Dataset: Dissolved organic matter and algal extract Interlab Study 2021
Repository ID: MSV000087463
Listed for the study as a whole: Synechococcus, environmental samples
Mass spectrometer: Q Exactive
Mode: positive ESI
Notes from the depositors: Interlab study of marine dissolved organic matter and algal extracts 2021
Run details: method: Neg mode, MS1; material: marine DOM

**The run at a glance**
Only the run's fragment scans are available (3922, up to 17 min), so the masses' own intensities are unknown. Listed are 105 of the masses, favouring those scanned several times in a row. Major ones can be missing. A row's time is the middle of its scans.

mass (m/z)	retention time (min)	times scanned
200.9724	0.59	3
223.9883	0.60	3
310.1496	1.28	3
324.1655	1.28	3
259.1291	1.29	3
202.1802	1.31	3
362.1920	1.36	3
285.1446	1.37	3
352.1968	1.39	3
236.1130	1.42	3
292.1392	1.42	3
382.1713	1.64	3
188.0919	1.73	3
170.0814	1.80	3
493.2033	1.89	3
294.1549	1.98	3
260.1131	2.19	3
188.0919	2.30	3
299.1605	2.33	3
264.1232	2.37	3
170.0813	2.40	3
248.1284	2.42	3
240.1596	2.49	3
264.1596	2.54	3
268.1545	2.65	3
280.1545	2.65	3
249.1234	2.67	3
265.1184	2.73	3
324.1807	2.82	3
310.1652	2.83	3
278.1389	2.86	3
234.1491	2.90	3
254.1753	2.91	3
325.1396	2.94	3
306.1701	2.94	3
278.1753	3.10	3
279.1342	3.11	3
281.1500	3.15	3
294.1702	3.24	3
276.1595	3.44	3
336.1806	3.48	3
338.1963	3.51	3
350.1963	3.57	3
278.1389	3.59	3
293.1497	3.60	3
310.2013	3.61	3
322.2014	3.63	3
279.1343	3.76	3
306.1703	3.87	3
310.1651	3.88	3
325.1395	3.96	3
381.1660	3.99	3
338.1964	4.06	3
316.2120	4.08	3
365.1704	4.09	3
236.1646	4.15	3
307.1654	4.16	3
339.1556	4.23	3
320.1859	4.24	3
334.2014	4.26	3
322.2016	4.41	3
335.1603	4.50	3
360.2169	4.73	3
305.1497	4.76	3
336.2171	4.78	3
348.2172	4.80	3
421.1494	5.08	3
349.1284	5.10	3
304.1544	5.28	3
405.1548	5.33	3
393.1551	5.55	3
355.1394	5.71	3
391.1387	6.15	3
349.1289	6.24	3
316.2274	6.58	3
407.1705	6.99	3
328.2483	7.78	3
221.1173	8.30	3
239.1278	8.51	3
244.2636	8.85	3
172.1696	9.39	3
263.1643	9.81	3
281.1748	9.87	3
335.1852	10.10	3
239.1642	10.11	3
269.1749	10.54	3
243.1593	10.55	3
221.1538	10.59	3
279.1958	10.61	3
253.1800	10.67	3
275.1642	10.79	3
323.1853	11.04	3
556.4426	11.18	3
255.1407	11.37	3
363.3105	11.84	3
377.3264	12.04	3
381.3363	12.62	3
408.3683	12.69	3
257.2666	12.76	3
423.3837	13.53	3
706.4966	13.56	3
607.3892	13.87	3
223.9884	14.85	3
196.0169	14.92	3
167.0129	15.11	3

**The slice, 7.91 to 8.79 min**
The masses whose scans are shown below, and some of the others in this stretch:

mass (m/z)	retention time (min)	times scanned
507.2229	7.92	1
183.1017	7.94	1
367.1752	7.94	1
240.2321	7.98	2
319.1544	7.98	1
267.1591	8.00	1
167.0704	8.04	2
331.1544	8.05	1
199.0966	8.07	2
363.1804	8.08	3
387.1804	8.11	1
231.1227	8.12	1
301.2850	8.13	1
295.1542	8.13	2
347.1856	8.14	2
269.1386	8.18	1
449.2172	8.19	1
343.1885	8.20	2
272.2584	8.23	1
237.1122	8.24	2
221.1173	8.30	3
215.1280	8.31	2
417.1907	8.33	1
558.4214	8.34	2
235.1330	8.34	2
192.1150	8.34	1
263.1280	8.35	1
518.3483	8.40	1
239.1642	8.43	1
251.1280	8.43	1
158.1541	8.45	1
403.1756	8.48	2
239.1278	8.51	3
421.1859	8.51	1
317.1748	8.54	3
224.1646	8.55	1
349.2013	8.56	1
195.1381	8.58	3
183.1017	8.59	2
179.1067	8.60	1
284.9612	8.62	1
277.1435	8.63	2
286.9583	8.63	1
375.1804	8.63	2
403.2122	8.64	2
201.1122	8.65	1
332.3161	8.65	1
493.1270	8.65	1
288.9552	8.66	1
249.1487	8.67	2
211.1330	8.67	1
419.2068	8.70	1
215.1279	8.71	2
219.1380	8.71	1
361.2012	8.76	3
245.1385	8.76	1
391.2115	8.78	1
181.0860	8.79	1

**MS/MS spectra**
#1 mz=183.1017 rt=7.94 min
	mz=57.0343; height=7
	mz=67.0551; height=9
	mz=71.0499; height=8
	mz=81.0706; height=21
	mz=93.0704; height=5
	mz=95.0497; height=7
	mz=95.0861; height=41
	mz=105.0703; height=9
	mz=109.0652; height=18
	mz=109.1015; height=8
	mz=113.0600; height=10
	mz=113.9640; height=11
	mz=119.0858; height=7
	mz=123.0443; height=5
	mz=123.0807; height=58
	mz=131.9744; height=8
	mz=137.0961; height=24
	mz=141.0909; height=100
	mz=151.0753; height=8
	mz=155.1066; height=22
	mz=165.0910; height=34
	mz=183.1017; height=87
Ion formula C10H15O3+; adduct and structure open.
Peaks:
  57.0343 C3H5O+
  67.0551 C5H7+
  71.0499 C4H7O+
  81.0706 C6H9+
  93.0704 C7H9+ loss of C3H6O3
  95.0497 C6H7O+ loss of C4H8O2
  95.0861 C7H11+ loss of C3H4O3
  105.0703 C8H9+ loss of C2H6O3
  109.0652 C7H9O+ loss of C3H6O2
  109.1015 C8H13+ loss of C2H2O3
  113.0600 C6H9O2+ loss of C4H6O
  119.0858 C9H11+ loss of CH2O2 + H2O
  123.0443 C7H7O2+ loss of C3H8O
  137.0961 C9H13O+ loss of CH2O2
  141.0909 C8H13O2+ loss of C2H2O
  151.0753 C9H11O2+ loss of CH4O
  155.1066 C9H15O2+ loss of CO
  165.0910 C10H13O2+ loss of H2O
  183.1017 C10H15O3+ (precursor)

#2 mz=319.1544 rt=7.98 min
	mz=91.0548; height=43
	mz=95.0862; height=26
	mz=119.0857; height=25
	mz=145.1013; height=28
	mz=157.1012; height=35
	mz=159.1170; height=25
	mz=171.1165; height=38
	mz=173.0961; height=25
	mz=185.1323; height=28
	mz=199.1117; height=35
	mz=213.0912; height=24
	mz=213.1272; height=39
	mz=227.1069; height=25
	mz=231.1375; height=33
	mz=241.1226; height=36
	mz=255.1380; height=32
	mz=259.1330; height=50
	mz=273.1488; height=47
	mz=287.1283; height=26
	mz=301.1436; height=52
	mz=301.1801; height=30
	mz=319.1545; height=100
Ion formula C18H23O5+; adduct and structure open.
Peaks:
  91.0548 C7H7+
  95.0862 C7H11+
  119.0857 C9H11+
  145.1013 C11H13+
  157.1012 C12H13+
  159.1170 C12H15+
  171.1165 C13H15+
  173.0961 C12H13O+
  185.1323 C14H17+
  199.1117 C14H15O+
  213.0912 C14H13O2+
  213.1272 C15H17O+
  227.1069 C15H15O2+ loss of C3H8O3
  241.1226 C16H17O2+ loss of C2H6O3
  255.1380 C17H19O2+ loss of CH2O2 + H2O
  259.1330 C16H19O3+ loss of C2H4O2
  273.1488 C17H21O3+ loss of CH2O2
  287.1283 C17H19O4+ loss of CH4O
  301.1436 C18H21O4+ loss of H2O
  319.1545 C18H23O5+ (precursor)

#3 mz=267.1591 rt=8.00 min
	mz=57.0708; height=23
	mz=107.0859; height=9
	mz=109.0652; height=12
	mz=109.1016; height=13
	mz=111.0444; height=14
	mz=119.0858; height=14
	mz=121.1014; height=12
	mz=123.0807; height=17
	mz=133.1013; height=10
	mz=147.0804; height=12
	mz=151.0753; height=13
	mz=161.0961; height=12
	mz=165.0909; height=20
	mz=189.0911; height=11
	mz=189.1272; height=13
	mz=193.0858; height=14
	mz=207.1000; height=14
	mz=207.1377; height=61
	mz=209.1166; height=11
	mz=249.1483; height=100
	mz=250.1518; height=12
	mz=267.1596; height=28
C15H23O4+; most likely C15H22O4 as [M+H]+. No structure assigned.
Peaks:
  57.0708 C4H9+
  107.0859 C8H11+
  109.0652 C7H9O+
  109.1016 C8H13+
  111.0444 C6H7O2+
  119.0858 C9H11+
  147.0804 C10H11O+
  151.0753 C9H11O2+
  161.0961 C11H13O+
  165.0909 C10H13O2+
  189.0911 C12H13O2+
  189.1272 C13H17O+ loss of C2H6O3
  193.0858 C11H13O3+ loss of C4H10O
  207.1377 C13H19O2+ loss of C2H4O2
  267.1596 C15H23O4+ (precursor)

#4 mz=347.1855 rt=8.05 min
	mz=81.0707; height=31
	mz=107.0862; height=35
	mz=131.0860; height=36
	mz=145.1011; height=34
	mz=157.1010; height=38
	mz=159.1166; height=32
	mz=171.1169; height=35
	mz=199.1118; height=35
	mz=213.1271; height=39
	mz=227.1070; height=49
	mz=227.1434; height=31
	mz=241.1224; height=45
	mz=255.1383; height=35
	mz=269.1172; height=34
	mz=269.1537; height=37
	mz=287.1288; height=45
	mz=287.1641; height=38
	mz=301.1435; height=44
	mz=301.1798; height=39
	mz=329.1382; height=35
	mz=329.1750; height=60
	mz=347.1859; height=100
Ion formula C20H27O5+; adduct and structure open.
Peaks:
  81.0707 C6H9+
  107.0862 C8H11+
  131.0860 C10H11+
  145.1011 C11H13+
  157.1010 C12H13+
  159.1166 C12H15+
  171.1169 C13H15+
  199.1118 C14H15O+
  213.1271 C15H17O+
  227.1070 C15H15O2+
  227.1434 C16H19O+
  241.1224 C16H17O2+
  255.1383 C17H19O2+ loss of C3H8O3
  269.1172 C17H17O3+
  269.1537 C18H21O2+ loss of C2H6O3
  287.1288 C17H19O4+ loss of C3H8O
  287.1641 C18H23O3+ loss of C2H4O2
  301.1435 C18H21O4+ loss of C2H6O
  301.1798 C19H25O3+ loss of CH2O2
  329.1750 C20H25O4+ loss of H2O
  347.1859 C20H27O5+ (precursor)

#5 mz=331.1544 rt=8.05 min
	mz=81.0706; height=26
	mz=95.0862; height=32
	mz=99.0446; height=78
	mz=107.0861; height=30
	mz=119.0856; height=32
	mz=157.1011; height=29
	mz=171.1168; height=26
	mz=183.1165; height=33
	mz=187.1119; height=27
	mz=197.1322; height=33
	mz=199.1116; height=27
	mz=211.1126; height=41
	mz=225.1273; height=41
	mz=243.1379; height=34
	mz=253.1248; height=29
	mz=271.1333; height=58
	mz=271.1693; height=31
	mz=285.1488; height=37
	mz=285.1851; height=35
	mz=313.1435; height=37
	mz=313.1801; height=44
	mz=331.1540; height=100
Ion formula C19H23O5+; adduct and structure open.
Peaks:
  81.0706 C6H9+
  95.0862 C7H11+
  99.0446 C5H7O2+
  107.0861 C8H11+
  119.0856 C9H11+
  157.1011 C12H13+
  171.1168 C13H15+
  183.1165 C14H15+
  187.1119 C13H15O+
  197.1322 C15H17+
  199.1116 C14H15O+
  211.1126 C15H15O+
  225.1273 C16H17O+
  243.1379 C16H19O2+ loss of C3H4O3
  271.1333 C17H19O3+ loss of C2H4O2
  285.1488 C18H21O3+ loss of CH2O2
  313.1435 C19H21O4+ loss of H2O
  331.1540 C19H23O5+ (precursor)

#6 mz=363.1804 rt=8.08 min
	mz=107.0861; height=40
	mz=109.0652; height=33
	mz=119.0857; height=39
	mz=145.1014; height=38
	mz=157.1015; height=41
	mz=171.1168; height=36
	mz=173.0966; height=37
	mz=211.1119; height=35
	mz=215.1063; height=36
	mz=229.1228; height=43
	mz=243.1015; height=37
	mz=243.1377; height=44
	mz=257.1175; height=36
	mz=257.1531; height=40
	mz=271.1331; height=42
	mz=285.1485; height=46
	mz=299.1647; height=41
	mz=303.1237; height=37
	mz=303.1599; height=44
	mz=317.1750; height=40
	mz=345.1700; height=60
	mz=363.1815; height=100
C20H27O6+; most likely C20H26O6 as [M+H]+. No structure assigned.
Peaks:
  107.0861 C8H11+
  109.0652 C7H9O+
  119.0857 C9H11+
  145.1014 C11H13+
  157.1015 C12H13+
  171.1168 C13H15+
  173.0966 C12H13O+
  211.1119 C15H15O+
  229.1228 C15H17O2+
  243.1015 C15H15O3+
  257.1175 C16H17O3+
  271.1331 C17H19O3+ loss of C3H8O3
  285.1485 C18H21O3+ loss of C2H6O3
  299.1647 C19H23O3+ loss of CH2O2 + H2O
  303.1237 C17H19O5+ loss of C3H8O
  303.1599 C18H23O4+ loss of C2H4O2
  317.1750 C19H25O4+ loss of CH2O2
  345.1700 C20H25O5+ loss of H2O
  363.1815 C20H27O6+ (precursor)

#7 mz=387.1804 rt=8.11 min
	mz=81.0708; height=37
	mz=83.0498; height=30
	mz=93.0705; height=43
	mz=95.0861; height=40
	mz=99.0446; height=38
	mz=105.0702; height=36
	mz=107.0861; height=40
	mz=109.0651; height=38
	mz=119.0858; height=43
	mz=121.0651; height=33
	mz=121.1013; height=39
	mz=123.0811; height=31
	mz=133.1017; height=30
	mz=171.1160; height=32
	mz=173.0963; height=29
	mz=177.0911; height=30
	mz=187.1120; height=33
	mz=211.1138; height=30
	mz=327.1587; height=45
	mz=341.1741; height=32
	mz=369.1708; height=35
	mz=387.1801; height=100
C22H27O6+; most likely C22H26O6 as [M+H]+. No structure assigned.
Peaks:
  81.0708 C6H9+
  83.0498 C5H7O+
  93.0705 C7H9+
  95.0861 C7H11+
  99.0446 C5H7O2+
  105.0702 C8H9+
  107.0861 C8H11+
  109.0651 C7H9O+
  119.0858 C9H11+
  121.0651 C8H9O+
  173.0963 C12H13O+
  177.0911 C11H13O2+
  187.1120 C13H15O+
  369.1708 C22H25O5+ loss of H2O
  387.1801 C22H27O6+ (precursor)
Possible structures for C22H26O6 [M+H]+ (probability):
  C=C(C)C1CCC2=CC(OC2=O)C2(C)CC2C(=O)C=C(C)C(=O)C1OC(C)=O, p=8%
  C=C(C)C1CCC2=CC(CC(C)=CC3(OC(C)=O)C=C(C)C(=O)C1O3)OC2=O, p=6%
  CC(=O)OC1CC23OC2C2=C(C)C(=O)OC2CC3C2(C)C(=O)C=CC(C)(C)C12, p=3%
  none of these, p=83%

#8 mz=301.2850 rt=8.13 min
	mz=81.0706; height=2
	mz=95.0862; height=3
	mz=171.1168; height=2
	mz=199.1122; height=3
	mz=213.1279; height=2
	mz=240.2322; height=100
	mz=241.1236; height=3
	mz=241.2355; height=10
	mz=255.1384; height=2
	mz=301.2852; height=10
[M+H]+ of C17H36N2O2; probably lauramidopropyl dimethylamine oxide, CCCCCCCCCCCC(=O)NCCC[N+](C)(C)[O-] or a near isomer.
Peaks:
  240.2322 C15H30NO+ loss of C2H7NO
  301.2852 C17H37N2O2+ (precursor)

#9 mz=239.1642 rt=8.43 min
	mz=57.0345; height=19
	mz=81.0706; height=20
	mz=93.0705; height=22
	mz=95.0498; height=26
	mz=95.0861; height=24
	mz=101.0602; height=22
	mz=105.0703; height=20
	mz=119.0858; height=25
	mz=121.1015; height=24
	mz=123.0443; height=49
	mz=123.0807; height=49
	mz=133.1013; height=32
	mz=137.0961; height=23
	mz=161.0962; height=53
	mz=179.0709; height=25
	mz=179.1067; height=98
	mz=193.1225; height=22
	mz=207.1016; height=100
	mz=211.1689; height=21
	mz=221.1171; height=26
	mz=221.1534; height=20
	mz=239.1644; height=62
C14H23O3+; most likely C14H22O3 as [M+H]+. No structure assigned.
Peaks:
  57.0345 C3H5O+
  81.0706 C6H9+
  93.0705 C7H9+
  95.0498 C6H7O+
  95.0861 C7H11+
  101.0602 C5H9O2+
  105.0703 C8H9+
  119.0858 C9H11+
  123.0443 C7H7O2+
  137.0961 C9H13O+
  161.0962 C11H13O+
  179.1067 C11H15O2+ loss of C3H8O
  193.1225 C12H17O2+ loss of C2H6O
  221.1534 C14H21O2+ loss of H2O
  239.1644 C14H23O3+ (precursor)

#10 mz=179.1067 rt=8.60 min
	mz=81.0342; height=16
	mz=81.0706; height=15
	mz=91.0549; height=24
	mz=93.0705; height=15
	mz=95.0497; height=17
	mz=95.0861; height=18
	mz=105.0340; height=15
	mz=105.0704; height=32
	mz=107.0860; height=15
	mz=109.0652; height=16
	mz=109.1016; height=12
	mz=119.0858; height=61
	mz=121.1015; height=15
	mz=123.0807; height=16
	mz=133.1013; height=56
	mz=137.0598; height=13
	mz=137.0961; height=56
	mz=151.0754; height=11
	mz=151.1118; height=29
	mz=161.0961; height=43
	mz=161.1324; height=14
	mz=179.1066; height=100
Ion formula C11H15O2+; adduct and structure open.
Peaks:
  81.0342 C5H5O+ loss of C6H10O
  81.0706 C6H9+ loss of C5H6O2
  91.0549 C7H7+ loss of C4H8O2
  93.0705 C7H9+ loss of C4H6O2
  95.0497 C6H7O+ loss of C5H8O
  95.0861 C7H11+ loss of C4H4O2
  105.0340 C7H5O+ loss of C4H10O
  105.0704 C8H9+ loss of C3H6O2
  107.0860 C8H11+ loss of C3H4O2
  109.0652 C7H9O+ loss of C4H6O
  109.1016 C8H13+ loss of C3H2O2
  119.0858 C9H11+ loss of C2H4O2
  137.0598 C8H9O2+ loss of C3H6
  137.0961 C9H13O+ loss of C2H2O
  151.0754 C9H11O2+ loss of C2H4
  151.1118 C10H15O+ loss of CO
  161.0961 C11H13O+ loss of H2O
  179.1066 C11H15O2+ (precursor)

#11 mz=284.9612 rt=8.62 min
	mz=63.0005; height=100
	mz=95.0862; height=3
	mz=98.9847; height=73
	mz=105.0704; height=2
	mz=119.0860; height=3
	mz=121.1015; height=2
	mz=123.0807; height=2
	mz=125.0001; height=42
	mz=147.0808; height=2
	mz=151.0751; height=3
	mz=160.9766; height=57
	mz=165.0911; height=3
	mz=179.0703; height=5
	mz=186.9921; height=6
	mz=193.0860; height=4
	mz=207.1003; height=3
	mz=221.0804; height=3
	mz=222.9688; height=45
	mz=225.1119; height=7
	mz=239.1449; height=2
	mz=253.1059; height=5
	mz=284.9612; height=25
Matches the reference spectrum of Tris(2-chloroethyl) phosphate. Formula C6H12Cl3O4P, ion [M+H]+, structure O=P(OCCCl)(OCCCl)OCCCl.

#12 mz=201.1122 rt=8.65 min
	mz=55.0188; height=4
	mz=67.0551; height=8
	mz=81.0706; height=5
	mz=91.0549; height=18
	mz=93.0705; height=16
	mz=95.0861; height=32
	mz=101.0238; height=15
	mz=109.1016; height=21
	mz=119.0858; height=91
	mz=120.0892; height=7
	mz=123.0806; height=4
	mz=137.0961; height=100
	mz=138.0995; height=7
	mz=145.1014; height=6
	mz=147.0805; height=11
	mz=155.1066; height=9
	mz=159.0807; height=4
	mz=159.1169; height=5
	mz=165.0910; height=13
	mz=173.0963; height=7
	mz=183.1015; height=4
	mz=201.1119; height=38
Ion formula C10H17O4+; adduct and structure open.
Peaks:
  67.0551 C5H7+
  81.0706 C6H9+
  91.0549 C7H7+
  93.0705 C7H9+
  95.0861 C7H11+
  101.0238 C4H5O3+
  109.1016 C8H13+ loss of C2H4O4
  119.0858 C9H11+
  137.0961 C9H13O+ loss of CH2O2 + H2O
  147.0805 C10H11O+ loss of 3 H2O
  155.1066 C9H15O2+ loss of CH2O2
  165.0910 C10H13O2+ loss of 2 H2O
  201.1119 C10H17O4+ (precursor)

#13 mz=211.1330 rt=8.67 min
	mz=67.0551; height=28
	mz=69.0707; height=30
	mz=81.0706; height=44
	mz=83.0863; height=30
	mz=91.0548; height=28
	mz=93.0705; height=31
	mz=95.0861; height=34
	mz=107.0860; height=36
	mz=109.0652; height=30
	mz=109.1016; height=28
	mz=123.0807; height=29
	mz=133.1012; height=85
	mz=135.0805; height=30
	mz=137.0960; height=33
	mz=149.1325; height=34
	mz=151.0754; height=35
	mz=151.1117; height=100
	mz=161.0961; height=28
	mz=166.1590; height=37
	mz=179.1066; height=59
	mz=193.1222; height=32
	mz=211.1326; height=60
Ion formula C12H19O3+; adduct and structure open.
Peaks:
  67.0551 C5H7+
  69.0707 C5H9+
  81.0706 C6H9+
  83.0863 C6H11+
  91.0548 C7H7+
  93.0705 C7H9+
  95.0861 C7H11+
  107.0860 C8H11+
  109.0652 C7H9O+
  109.1016 C8H13+
  135.0805 C9H11O+ loss of C3H8O2
  137.0960 C9H13O+ loss of C3H6O2
  149.1325 C11H17+ loss of CH2O3
  151.0754 C9H11O2+ loss of C3H8O
  151.1117 C10H15O+ loss of C2H4O2
  161.0961 C11H13O+
  179.1066 C11H15O2+ loss of CH4O
  193.1222 C12H17O2+ loss of H2O
  211.1326 C12H19O3+ (precursor)

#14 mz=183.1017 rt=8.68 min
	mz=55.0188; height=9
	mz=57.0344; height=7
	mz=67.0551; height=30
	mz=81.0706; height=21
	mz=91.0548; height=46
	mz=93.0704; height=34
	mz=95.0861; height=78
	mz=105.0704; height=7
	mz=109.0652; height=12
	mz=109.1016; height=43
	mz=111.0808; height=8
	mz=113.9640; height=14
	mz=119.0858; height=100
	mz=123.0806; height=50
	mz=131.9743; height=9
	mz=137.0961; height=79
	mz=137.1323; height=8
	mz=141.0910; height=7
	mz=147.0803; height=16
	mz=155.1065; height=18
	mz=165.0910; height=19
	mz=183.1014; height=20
Ion formula C10H15O3+; adduct and structure open.
Peaks:
  55.0188 C3H3O+
  57.0344 C3H5O+
  67.0551 C5H7+
  81.0706 C6H9+
  91.0548 C7H7+ loss of C3H8O3
  93.0704 C7H9+ loss of C3H6O3
  95.0861 C7H11+ loss of C3H4O3
  105.0704 C8H9+ loss of C2H6O3
  109.0652 C7H9O+ loss of C3H6O2
  109.1016 C8H13+ loss of C2H2O3
  111.0808 C7H11O+ loss of C3H4O2
  119.0858 C9H11+ loss of CH2O2 + H2O
  137.0961 C9H13O+ loss of CH2O2
  141.0910 C8H13O2+ loss of C2H2O
  147.0803 C10H11O+ loss of 2 H2O
  155.1065 C9H15O2+ loss of CO
  165.0910 C10H13O2+ loss of H2O
  183.1014 C10H15O3+ (precursor)

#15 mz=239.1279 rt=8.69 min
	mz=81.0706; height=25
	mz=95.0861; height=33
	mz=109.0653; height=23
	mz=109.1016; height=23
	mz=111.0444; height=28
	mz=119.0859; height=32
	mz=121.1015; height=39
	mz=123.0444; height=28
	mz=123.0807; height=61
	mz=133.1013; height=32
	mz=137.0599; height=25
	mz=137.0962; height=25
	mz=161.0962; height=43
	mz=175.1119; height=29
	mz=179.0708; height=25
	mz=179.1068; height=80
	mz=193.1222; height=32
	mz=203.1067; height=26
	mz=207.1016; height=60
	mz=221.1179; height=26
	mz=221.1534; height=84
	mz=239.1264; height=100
Losses from the precursor: CH4O to 207.1016, CH2O2 to 193.1222, C2H4O2 to 179.1068, CH2O2 + H2O to 175.1119. Small ions: 137.0962 C9H13O+, 123.0444 C7H7O2+, 119.0859 C9H11+, 111.0444 C6H7O2+, 109.1016 C8H13+, 109.0653 C7H9O+, 95.0861 C7H11+, 81.0706 C6H9+.

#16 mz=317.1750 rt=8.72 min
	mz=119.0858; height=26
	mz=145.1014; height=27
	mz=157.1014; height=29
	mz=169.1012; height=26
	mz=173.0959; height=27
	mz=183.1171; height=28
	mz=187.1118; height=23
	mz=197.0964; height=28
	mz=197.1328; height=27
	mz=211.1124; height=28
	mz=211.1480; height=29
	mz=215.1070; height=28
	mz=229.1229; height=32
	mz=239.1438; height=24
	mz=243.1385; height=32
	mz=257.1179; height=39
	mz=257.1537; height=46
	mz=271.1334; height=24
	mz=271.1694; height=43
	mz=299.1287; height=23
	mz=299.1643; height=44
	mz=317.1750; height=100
Ion formula C19H25O4+; adduct and structure open.
Peaks:
  119.0858 C9H11+
  145.1014 C11H13+
  157.1014 C12H13+
  169.1012 C13H13+
  173.0959 C12H13O+
  183.1171 C14H15+
  187.1118 C13H15O+
  197.0964 C14H13O+
  197.1328 C15H17+
  211.1124 C15H15O+
  211.1480 C16H19+
  215.1070 C14H15O2+
  229.1229 C15H17O2+ loss of C4H8O2
  239.1438 C17H19O+ loss of C2H6O3
  243.1385 C16H19O2+ loss of C3H6O2
  257.1179 C16H17O3+ loss of C3H8O
  257.1537 C17H21O2+ loss of C2H4O2
  271.1334 C17H19O3+ loss of C2H6O
  271.1694 C18H23O2+ loss of CH2O2
  299.1643 C19H23O3+ loss of H2O
  317.1750 C19H25O4+ (precursor)

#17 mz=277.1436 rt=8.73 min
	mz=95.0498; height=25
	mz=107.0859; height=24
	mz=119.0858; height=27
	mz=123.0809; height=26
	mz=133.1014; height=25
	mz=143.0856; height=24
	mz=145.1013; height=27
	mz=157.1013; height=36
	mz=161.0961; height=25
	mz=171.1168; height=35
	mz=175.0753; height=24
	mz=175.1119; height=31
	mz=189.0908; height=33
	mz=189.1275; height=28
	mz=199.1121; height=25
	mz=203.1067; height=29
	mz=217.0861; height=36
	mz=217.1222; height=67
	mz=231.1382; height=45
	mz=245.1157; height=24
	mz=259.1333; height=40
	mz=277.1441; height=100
Ion formula C16H21O4+; adduct and structure open.
Peaks:
  95.0498 C6H7O+
  107.0859 C8H11+
  119.0858 C9H11+
  143.0856 C11H11+
  145.1013 C11H13+
  157.1013 C12H13+
  161.0961 C11H13O+
  171.1168 C13H15+
  175.0753 C11H11O2+
  175.1119 C12H15O+
  189.0908 C12H13O2+ loss of C4H8O2
  189.1275 C13H17O+ loss of C3H4O3
  199.1121 C14H15O+ loss of C2H6O3
  203.1067 C13H15O2+ loss of C3H6O2
  217.0861 C13H13O3+ loss of C3H8O
  217.1222 C14H17O2+ loss of C2H4O2
  231.1382 C15H19O2+ loss of CH2O2
  259.1333 C16H19O3+ loss of H2O
  277.1441 C16H21O4+ (precursor)

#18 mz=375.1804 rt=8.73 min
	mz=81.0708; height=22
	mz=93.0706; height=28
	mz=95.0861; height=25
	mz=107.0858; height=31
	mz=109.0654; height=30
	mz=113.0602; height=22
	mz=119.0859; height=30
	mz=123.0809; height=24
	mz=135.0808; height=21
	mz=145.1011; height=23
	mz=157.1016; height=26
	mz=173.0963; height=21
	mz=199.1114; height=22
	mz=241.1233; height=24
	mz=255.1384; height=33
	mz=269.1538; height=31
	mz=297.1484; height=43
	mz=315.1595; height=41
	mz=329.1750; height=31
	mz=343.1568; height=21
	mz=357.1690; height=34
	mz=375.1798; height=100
Ion formula C21H27O6+; adduct and structure open.
Peaks:
  81.0708 C6H9+
  93.0706 C7H9+
  95.0861 C7H11+
  107.0858 C8H11+
  109.0654 C7H9O+
  113.0602 C6H9O2+
  119.0859 C9H11+
  135.0808 C9H11O+
  145.1011 C11H13+
  157.1016 C12H13+
  173.0963 C12H13O+
  241.1233 C16H17O2+
  255.1384 C17H19O2+
  269.1538 C18H21O2+
  297.1484 C19H21O3+ loss of C2H6O3
  315.1595 C19H23O4+ loss of C2H4O2
  329.1750 C20H25O4+ loss of CH2O2
  375.1798 C21H27O6+ (precursor)

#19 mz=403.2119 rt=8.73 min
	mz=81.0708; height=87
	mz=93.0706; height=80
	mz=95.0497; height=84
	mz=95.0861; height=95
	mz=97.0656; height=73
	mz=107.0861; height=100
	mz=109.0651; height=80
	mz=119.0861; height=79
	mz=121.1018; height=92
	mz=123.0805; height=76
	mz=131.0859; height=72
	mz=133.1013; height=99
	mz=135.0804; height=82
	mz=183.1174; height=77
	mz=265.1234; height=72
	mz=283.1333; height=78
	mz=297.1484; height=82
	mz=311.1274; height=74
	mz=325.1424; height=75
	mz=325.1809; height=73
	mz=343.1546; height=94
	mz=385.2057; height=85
C23H31O6+; most likely C23H30O6 as [M+H]+. No structure assigned.
Peaks:
  81.0708 C6H9+
  93.0706 C7H9+
  95.0497 C6H7O+
  95.0861 C7H11+
  97.0656 C6H9O+
  107.0861 C8H11+
  109.0651 C7H9O+
  119.0861 C9H11+
  131.0859 C10H11+
  135.0804 C9H11O+
  183.1174 C14H15+
  283.1333 C18H19O3+
  297.1484 C19H21O3+
  325.1809 C21H25O3+ loss of C2H6O3
  343.1546 C20H23O5+ loss of C3H8O

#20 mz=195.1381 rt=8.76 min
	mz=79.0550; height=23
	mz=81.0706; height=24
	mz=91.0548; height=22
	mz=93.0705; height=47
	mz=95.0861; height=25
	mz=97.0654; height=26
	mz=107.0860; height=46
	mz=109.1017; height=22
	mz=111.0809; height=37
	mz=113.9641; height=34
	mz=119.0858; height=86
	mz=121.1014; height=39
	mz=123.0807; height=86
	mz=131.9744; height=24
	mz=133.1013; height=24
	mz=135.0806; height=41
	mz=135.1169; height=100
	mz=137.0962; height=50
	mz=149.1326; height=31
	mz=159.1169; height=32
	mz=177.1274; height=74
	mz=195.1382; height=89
Ion formula C12H19O2+; adduct and structure open.
Peaks:
  79.0550 C6H7+
  81.0706 C6H9+
  91.0548 C7H7+
  93.0705 C7H9+
  95.0861 C7H11+
  97.0654 C6H9O+ loss of C6H10O
  107.0860 C8H11+ loss of C4H8O2
  109.1017 C8H13+ loss of C4H6O2
  111.0809 C7H11O+ loss of C5H8O
  119.0858 C9H11+ loss of C3H8O2
  135.0806 C9H11O+ loss of C3H8O
  135.1169 C10H15+ loss of C2H4O2
  137.0962 C9H13O+ loss of C3H6O
  149.1326 C11H17+ loss of CH2O2
  159.1169 C12H15+ loss of 2 H2O
  177.1274 C12H17O+ loss of H2O
  195.1382 C12H19O2+ (precursor)

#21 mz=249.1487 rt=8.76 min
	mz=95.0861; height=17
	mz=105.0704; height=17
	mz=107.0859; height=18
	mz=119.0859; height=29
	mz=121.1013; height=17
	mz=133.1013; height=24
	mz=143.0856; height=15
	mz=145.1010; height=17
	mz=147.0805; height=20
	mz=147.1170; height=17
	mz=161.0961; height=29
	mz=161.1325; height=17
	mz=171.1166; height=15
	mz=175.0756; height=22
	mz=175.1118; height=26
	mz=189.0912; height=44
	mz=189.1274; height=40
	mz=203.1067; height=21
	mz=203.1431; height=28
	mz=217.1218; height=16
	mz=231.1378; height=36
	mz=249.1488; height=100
C15H21O3+; most likely C15H20O3 as [M+H]+. No structure assigned.
Peaks:
  95.0861 C7H11+
  105.0704 C8H9+
  107.0859 C8H11+
  119.0859 C9H11+
  143.0856 C11H11+
  145.1010 C11H13+
  147.0805 C10H11O+
  147.1170 C11H15+
  161.0961 C11H13O+ loss of C4H8O2
  161.1325 C12H17+ loss of C3H4O3
  171.1166 C13H15+ loss of C2H6O3
  175.0756 C11H11O2+ loss of C4H10O
  175.1118 C12H15O+ loss of C3H6O2
  189.0912 C12H13O2+ loss of C3H8O
  189.1274 C13H17O+ loss of C2H4O2
  203.1067 C13H15O2+ loss of C2H6O
  203.1431 C14H19O+ loss of CH2O2
  231.1378 C15H19O2+ loss of H2O
  249.1488 C15H21O3+ (precursor)

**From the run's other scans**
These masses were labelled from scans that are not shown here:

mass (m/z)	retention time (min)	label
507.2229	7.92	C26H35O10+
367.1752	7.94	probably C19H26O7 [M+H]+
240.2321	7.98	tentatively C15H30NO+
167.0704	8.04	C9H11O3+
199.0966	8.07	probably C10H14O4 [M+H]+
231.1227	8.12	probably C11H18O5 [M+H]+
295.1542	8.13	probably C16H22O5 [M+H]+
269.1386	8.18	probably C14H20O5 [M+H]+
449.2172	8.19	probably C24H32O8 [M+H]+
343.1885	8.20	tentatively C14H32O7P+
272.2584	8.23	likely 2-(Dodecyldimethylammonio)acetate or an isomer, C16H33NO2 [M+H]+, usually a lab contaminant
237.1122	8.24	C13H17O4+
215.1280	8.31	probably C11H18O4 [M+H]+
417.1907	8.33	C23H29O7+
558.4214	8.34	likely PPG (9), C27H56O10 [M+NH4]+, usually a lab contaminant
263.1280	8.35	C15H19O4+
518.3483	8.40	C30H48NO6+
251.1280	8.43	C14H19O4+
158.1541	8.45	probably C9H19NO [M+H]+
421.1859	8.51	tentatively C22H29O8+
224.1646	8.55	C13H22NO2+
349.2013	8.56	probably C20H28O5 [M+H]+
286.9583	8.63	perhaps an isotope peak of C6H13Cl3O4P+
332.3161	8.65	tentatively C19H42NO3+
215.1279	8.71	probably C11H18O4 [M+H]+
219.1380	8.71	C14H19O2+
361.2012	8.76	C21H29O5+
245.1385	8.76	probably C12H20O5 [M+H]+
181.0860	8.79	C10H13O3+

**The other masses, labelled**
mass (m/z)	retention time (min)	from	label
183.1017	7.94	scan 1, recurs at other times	C10H15O3+ (perhaps background, or a peak's tail)
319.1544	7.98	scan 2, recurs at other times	C18H23O5+ (perhaps background, or a peak's tail)
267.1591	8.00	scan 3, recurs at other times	probably C15H22O4 [M+H]+ (perhaps background, or a peak's tail)
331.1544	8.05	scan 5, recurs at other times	C19H23O5+ (perhaps background, or a peak's tail)
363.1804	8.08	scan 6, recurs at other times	probably C20H26O6 [M+H]+ (perhaps background, or a peak's tail)
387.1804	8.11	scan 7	probably C22H26O6 [M+H]+
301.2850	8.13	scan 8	likely lauramidopropyl dimethylamine oxide or an isomer, C17H36N2O2 [M+H]+, usually a lab contaminant
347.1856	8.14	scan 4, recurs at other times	C20H27O5+ (perhaps background, or a peak's tail)
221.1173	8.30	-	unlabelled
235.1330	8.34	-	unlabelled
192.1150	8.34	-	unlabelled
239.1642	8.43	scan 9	probably C14H22O3 [M+H]+
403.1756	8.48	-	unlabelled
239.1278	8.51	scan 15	unlabelled
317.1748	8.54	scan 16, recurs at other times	C19H25O4+ (perhaps background, or a peak's tail)
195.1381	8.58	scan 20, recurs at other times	C12H19O2+ (perhaps background, or a peak's tail)
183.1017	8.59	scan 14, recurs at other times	C10H15O3+ (perhaps background, or a peak's tail)
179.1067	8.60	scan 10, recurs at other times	C11H15O2+ (perhaps background, or a peak's tail)
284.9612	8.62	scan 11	putatively Tris(2-chloroethyl) phosphate, C6H12Cl3O4P [M+H]+, usually a lab contaminant
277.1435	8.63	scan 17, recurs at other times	C16H21O4+ (perhaps background, or a peak's tail)
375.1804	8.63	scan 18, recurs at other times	C21H27O6+ (perhaps background, or a peak's tail)
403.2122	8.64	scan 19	probably C23H30O6 [M+H]+
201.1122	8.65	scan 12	C10H17O4+
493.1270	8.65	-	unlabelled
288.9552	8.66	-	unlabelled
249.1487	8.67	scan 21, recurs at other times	probably C15H20O3 [M+H]+ (perhaps background, or a peak's tail)
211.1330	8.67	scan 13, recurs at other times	C12H19O3+ (perhaps background, or a peak's tail)
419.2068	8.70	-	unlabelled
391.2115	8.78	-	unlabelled